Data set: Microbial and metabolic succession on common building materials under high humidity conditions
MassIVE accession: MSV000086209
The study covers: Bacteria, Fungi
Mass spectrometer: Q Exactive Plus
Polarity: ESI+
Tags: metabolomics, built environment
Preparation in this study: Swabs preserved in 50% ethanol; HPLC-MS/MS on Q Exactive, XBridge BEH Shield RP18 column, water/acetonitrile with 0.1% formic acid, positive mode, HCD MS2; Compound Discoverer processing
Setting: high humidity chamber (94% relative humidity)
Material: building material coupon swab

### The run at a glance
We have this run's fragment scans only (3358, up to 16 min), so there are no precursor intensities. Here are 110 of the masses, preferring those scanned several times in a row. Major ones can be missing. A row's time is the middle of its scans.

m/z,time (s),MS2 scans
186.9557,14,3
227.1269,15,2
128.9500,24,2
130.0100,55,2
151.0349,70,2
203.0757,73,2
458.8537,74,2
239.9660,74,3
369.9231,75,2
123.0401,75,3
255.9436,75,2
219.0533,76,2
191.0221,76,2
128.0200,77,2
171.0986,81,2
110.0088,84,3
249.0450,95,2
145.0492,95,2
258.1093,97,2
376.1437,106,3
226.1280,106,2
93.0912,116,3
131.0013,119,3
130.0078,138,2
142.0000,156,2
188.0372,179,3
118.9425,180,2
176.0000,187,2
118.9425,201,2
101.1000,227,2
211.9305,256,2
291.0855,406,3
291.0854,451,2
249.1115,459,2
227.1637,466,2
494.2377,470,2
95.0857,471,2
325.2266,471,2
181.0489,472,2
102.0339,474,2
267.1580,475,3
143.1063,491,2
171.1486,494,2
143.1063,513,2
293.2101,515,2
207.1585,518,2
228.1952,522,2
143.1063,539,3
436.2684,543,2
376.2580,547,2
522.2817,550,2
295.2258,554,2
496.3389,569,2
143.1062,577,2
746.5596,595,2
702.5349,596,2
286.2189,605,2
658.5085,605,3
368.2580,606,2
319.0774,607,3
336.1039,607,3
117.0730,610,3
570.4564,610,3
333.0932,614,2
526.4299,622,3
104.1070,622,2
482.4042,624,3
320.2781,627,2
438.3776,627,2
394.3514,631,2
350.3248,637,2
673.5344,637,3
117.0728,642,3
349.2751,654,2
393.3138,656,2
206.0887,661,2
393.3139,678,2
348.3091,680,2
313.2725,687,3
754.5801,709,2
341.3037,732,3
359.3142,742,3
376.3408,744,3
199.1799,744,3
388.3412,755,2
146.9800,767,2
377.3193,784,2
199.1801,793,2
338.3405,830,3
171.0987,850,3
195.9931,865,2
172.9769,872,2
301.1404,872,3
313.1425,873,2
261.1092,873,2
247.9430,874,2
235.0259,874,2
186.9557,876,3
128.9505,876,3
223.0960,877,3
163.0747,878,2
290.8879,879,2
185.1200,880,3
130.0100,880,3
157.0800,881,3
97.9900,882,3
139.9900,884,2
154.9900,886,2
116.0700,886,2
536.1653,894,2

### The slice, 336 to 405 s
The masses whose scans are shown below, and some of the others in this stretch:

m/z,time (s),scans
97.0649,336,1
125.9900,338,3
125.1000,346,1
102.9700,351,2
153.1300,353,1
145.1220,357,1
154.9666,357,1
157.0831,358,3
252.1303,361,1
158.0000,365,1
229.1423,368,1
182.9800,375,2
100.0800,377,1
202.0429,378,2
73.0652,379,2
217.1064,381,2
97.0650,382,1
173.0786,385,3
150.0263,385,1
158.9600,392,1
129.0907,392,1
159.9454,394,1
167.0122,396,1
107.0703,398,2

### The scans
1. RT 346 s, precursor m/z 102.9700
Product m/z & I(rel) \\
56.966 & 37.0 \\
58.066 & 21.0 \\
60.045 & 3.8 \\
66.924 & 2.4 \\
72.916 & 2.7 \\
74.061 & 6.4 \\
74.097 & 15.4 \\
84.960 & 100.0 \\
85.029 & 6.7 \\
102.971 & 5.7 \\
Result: Precursor loses H2O to 84.960, CH2O2 to 56.966. Formula: undetermined. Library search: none.

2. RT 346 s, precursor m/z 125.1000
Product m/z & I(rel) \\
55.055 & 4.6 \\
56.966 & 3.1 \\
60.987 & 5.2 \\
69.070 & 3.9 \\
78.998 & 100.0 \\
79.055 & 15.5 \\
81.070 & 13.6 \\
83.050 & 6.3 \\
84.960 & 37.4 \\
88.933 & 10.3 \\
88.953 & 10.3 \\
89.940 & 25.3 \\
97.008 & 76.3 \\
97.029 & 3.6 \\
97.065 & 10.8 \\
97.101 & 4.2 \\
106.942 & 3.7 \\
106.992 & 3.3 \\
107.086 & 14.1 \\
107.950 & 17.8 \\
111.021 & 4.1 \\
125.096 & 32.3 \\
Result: Formula: undetermined. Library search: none.

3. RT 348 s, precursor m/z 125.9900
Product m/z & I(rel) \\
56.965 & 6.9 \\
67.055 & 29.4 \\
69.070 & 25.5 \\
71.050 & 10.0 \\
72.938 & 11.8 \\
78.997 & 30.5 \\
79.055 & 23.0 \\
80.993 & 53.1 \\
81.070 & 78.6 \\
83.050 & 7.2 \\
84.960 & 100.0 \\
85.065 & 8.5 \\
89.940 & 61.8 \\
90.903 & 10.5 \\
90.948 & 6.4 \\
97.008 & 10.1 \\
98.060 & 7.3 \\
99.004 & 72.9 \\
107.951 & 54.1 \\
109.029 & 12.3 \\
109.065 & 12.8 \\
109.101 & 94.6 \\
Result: Formula: undetermined. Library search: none.

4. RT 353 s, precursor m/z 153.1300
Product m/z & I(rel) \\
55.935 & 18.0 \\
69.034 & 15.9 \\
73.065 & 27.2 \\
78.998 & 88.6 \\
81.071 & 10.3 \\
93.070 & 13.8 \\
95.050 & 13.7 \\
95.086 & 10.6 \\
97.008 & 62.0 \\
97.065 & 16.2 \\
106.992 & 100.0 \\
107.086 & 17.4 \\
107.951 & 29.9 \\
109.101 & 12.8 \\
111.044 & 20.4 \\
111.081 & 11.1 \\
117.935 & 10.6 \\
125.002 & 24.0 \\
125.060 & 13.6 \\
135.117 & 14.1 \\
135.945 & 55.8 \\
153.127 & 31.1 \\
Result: Fragments: 107.086 C8H11+, 73.065 C4H9O+. Composition C10H17O+; not identified further. Some main peaks are unassigned, so the spectrum may be mixed.

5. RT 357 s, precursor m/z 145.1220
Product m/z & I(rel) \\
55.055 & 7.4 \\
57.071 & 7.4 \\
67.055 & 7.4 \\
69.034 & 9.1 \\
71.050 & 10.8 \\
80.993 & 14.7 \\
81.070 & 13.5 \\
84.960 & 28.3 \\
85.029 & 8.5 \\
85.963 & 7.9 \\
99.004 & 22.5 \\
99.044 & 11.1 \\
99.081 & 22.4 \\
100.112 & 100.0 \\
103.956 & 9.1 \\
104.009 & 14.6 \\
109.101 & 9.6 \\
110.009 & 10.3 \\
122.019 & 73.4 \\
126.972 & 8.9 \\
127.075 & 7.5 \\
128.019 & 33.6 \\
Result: Precursor loses C2H6O to 99.081. Fragments: 99.081 C6H11O+, 81.070 C6H9+, 71.050 C4H7O+. C8H17O2+; most likely C8H16O2 as [M+H]+. No structure assigned. Some main peaks are unassigned, so the spectrum may be mixed.

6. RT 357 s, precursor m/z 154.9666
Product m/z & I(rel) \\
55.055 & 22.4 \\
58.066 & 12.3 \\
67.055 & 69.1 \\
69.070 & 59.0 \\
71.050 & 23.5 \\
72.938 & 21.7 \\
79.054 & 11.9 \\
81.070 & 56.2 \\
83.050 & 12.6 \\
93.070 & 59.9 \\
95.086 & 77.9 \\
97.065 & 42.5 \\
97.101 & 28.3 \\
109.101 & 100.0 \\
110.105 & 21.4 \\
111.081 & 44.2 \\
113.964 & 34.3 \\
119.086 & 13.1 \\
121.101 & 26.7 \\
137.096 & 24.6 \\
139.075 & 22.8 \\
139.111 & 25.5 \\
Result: Probably not a sample metabolite as such: iron adduct ion, FeC4H5NO2+. This scan alone may not settle the call. Estimated probability 0.90.

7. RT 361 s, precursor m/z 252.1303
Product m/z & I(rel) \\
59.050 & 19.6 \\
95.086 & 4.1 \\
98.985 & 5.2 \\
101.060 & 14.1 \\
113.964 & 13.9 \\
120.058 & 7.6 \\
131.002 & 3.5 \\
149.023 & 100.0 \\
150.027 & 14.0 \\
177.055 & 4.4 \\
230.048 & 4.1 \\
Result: C14H19O4+; most likely C14H18O4 as [M+H]+. No structure assigned. Estimated probability 0.83. Likely class: Benzene and substituted derivatives. The selected precursor is its M+1 isotope peak.

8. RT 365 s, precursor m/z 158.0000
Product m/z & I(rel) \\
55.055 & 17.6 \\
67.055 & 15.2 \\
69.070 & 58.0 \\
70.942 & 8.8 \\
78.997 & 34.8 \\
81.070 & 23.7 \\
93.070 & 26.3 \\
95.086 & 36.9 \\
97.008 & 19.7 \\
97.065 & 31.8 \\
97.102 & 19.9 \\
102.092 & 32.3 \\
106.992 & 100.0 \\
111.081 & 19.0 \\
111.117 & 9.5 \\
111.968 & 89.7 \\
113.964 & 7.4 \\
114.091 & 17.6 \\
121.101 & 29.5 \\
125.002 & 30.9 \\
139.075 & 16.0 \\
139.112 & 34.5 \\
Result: Formula: undetermined. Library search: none.

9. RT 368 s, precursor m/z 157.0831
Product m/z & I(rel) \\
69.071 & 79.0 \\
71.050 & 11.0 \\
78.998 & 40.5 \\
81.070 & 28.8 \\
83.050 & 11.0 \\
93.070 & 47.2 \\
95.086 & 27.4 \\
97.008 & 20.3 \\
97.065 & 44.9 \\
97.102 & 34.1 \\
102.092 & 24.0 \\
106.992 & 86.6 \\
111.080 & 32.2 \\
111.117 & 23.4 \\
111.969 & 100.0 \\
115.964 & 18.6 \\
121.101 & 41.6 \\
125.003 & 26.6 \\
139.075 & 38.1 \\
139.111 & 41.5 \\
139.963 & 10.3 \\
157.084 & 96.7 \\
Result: Best ion formula, uncertain: C6H14NaO3+. The call may need more than this one scan. Some main peaks are unassigned, so the spectrum may be mixed.

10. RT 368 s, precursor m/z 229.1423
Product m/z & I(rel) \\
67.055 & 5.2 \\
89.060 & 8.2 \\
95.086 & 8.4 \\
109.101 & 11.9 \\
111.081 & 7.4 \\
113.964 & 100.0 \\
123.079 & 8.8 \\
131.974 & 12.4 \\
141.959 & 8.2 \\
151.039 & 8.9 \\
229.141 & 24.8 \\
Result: Best ion formula, uncertain: C12H21O4+. Another ion of the same compound would help confirm this. Some main peaks are unassigned, so the spectrum may be mixed.

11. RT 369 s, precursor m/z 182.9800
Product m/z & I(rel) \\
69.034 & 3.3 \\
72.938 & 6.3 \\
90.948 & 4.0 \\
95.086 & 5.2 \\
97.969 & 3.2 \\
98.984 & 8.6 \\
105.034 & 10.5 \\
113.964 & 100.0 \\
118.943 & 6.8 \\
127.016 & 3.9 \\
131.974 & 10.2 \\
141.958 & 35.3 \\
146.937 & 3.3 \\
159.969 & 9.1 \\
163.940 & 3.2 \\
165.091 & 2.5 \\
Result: Likely inorganic or metal-containing ion. Estimated probability 0.80.

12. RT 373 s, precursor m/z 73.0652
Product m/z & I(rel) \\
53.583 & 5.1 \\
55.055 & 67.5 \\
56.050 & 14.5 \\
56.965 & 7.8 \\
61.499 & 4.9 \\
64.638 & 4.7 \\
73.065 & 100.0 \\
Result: Precursor loses H2O to 55.055. C4H9O+; most likely C4H8O as [M+H]+. No structure assigned. Estimated probability 0.89. Likely class: Organooxygen compounds. This scan alone may not settle the call.
Possible structures for C4H8O [M+H]+ (probability):
  2-methylpropanal, CC(C)C=O (0.26)
  Butanone, CCC(C)=O (0.14)
  Butanal, CCCC=O (0.13)
  none of these (0.47)

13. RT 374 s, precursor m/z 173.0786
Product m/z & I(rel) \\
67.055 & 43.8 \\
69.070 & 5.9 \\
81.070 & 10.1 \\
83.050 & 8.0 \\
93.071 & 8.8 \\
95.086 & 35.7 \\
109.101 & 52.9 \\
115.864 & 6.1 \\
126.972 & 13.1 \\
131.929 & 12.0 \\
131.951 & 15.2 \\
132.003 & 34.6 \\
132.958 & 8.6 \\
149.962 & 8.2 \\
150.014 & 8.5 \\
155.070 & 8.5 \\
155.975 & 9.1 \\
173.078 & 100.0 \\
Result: Best ion formula, uncertain: C6H14NaO4+. The call may need more than this one scan.

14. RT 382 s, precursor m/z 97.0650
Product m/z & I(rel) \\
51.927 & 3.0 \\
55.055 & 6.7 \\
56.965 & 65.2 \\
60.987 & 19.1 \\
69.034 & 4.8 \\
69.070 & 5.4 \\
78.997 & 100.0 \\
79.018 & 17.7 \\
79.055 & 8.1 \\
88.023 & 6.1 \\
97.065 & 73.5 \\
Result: Best ion formula, uncertain: C6H9O+. May be an in-source fragment. Some main peaks are unassigned, so the spectrum may be mixed.

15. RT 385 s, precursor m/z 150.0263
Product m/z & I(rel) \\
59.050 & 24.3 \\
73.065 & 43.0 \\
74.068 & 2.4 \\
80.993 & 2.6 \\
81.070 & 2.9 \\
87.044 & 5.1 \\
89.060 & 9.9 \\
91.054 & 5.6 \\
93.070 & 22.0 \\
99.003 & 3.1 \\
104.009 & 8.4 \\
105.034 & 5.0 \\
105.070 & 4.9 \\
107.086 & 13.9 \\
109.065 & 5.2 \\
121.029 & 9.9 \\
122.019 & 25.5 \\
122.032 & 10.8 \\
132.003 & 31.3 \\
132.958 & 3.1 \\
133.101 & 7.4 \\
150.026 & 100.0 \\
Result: Precursor loses CO to 122.032. Best ion formula, uncertain: C8H5O3+. The selected precursor is its M+1 isotope peak.

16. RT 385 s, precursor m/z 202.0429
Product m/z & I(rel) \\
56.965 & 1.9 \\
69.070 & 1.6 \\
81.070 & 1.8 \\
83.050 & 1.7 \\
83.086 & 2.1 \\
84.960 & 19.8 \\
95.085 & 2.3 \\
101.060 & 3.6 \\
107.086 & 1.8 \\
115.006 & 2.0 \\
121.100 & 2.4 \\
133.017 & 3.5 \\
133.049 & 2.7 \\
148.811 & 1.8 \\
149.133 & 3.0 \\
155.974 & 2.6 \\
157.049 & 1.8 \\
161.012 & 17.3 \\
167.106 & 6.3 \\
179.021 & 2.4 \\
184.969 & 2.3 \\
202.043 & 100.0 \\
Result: Formula: undetermined. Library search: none.

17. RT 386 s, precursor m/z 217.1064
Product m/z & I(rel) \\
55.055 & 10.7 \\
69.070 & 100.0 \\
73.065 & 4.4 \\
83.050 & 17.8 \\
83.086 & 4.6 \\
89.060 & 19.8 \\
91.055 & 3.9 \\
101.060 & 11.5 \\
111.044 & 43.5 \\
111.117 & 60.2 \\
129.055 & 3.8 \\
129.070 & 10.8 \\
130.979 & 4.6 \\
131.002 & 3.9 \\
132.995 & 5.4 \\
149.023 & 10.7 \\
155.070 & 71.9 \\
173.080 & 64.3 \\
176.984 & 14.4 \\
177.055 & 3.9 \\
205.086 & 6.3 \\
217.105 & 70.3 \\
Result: Precursor loses C6H10O5 to 55.055. Peaks explained: 155.070 C8H11O3+, 69.070 C5H9+. C10H17O5+; most likely C10H16O5 as [M+H]+. No structure assigned. Estimated probability 0.87.

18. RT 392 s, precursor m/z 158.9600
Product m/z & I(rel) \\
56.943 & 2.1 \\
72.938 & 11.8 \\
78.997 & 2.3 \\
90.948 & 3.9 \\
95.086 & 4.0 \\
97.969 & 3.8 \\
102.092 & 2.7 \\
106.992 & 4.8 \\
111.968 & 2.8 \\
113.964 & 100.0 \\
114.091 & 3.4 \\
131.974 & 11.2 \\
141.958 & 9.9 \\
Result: Likely inorganic or metal-containing ion. Estimated probability 0.80.

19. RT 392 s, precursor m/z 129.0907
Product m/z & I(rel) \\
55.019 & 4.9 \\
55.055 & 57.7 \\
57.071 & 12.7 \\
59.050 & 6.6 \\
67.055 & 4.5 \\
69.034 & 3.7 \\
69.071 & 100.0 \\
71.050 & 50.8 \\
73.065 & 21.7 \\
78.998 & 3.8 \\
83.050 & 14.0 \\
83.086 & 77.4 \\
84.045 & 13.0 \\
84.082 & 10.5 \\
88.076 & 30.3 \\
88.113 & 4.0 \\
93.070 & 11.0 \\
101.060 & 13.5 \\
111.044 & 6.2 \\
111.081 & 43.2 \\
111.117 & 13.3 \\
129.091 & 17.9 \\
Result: Precursor loses H2O to 111.081, CH2O2 to 83.086, C2H6O to 83.050, C2H4O2 to 69.071. Low-mass fragments fit 88.076 C4H10NO+, 83.086 C6H11+, 71.050 C4H7O+, 69.071 C5H9+, 55.055 C4H7+. Formula: undetermined. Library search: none.

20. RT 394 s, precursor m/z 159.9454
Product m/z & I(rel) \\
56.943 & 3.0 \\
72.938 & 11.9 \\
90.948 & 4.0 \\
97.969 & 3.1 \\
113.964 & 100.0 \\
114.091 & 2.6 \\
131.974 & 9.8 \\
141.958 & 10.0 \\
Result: Likely inorganic or metal-containing ion. Estimated probability 0.80.

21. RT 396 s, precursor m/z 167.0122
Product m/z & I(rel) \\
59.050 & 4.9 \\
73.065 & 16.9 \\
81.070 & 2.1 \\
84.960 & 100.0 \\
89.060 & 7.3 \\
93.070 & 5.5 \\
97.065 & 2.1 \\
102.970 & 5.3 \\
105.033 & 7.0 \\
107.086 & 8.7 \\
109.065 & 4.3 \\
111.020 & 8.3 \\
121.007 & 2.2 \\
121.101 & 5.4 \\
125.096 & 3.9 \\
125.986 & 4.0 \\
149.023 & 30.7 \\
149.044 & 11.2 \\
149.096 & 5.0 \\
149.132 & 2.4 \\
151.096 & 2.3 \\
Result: Formula: undetermined. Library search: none.

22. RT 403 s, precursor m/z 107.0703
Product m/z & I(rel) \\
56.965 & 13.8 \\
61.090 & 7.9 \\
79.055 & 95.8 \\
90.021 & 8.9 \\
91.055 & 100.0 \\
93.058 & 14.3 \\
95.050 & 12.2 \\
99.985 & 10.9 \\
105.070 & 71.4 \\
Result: Composition C4H11O3+; not identified further. This scan alone may not settle the call. Some main peaks are unassigned, so the spectrum may be mixed.

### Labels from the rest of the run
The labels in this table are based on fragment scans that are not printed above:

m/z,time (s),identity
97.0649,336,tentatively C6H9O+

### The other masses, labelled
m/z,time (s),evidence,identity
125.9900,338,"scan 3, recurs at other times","unknown (perhaps background, or a peak's tail)"
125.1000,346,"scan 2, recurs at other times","unknown (perhaps background, or a peak's tail)"
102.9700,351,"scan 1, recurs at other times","unknown (perhaps background, or a peak's tail)"
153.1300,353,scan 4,probably C10H17O+ (the spectrum may be mixed)
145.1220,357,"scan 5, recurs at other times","probably C8H16O2 [M+H]+ (the spectrum may be mixed) (perhaps background, or a peak's tail)"
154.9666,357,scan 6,probably an iron adduct ion
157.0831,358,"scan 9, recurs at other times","tentatively C6H14NaO3+ (the spectrum may be mixed) (perhaps background, or a peak's tail)"
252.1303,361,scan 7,perhaps an isotope peak of C14H19O4+
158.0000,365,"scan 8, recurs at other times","unknown (perhaps background, or a peak's tail)"
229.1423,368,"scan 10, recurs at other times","tentatively C12H21O4+ (the spectrum may be mixed) (perhaps background, or a peak's tail)"
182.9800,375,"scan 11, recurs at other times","probably an inorganic or metal-containing ion (perhaps background, or a peak's tail)"
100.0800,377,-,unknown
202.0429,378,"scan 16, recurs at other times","unknown (perhaps background, or a peak's tail)"
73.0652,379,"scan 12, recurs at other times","probably C4H8O [M+H]+ (perhaps background, or a peak's tail)"
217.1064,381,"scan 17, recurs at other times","probably C10H16O5 [M+H]+ (perhaps background, or a peak's tail)"
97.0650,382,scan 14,tentatively C6H9O+ (the spectrum may be mixed)
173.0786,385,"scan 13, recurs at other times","tentatively C6H14NaO4+ (perhaps background, or a peak's tail)"
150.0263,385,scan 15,perhaps an isotope peak of C8H5O3+
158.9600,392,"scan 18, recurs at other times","probably an inorganic or metal-containing ion (perhaps background, or a peak's tail)"
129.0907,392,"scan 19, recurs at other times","unknown (perhaps background, or a peak's tail)"
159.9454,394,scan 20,probably an inorganic or metal-containing ion
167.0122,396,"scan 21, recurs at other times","unknown (perhaps background, or a peak's tail)"
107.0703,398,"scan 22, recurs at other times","probably C4H11O3+ (the spectrum may be mixed) (perhaps background, or a peak's tail)"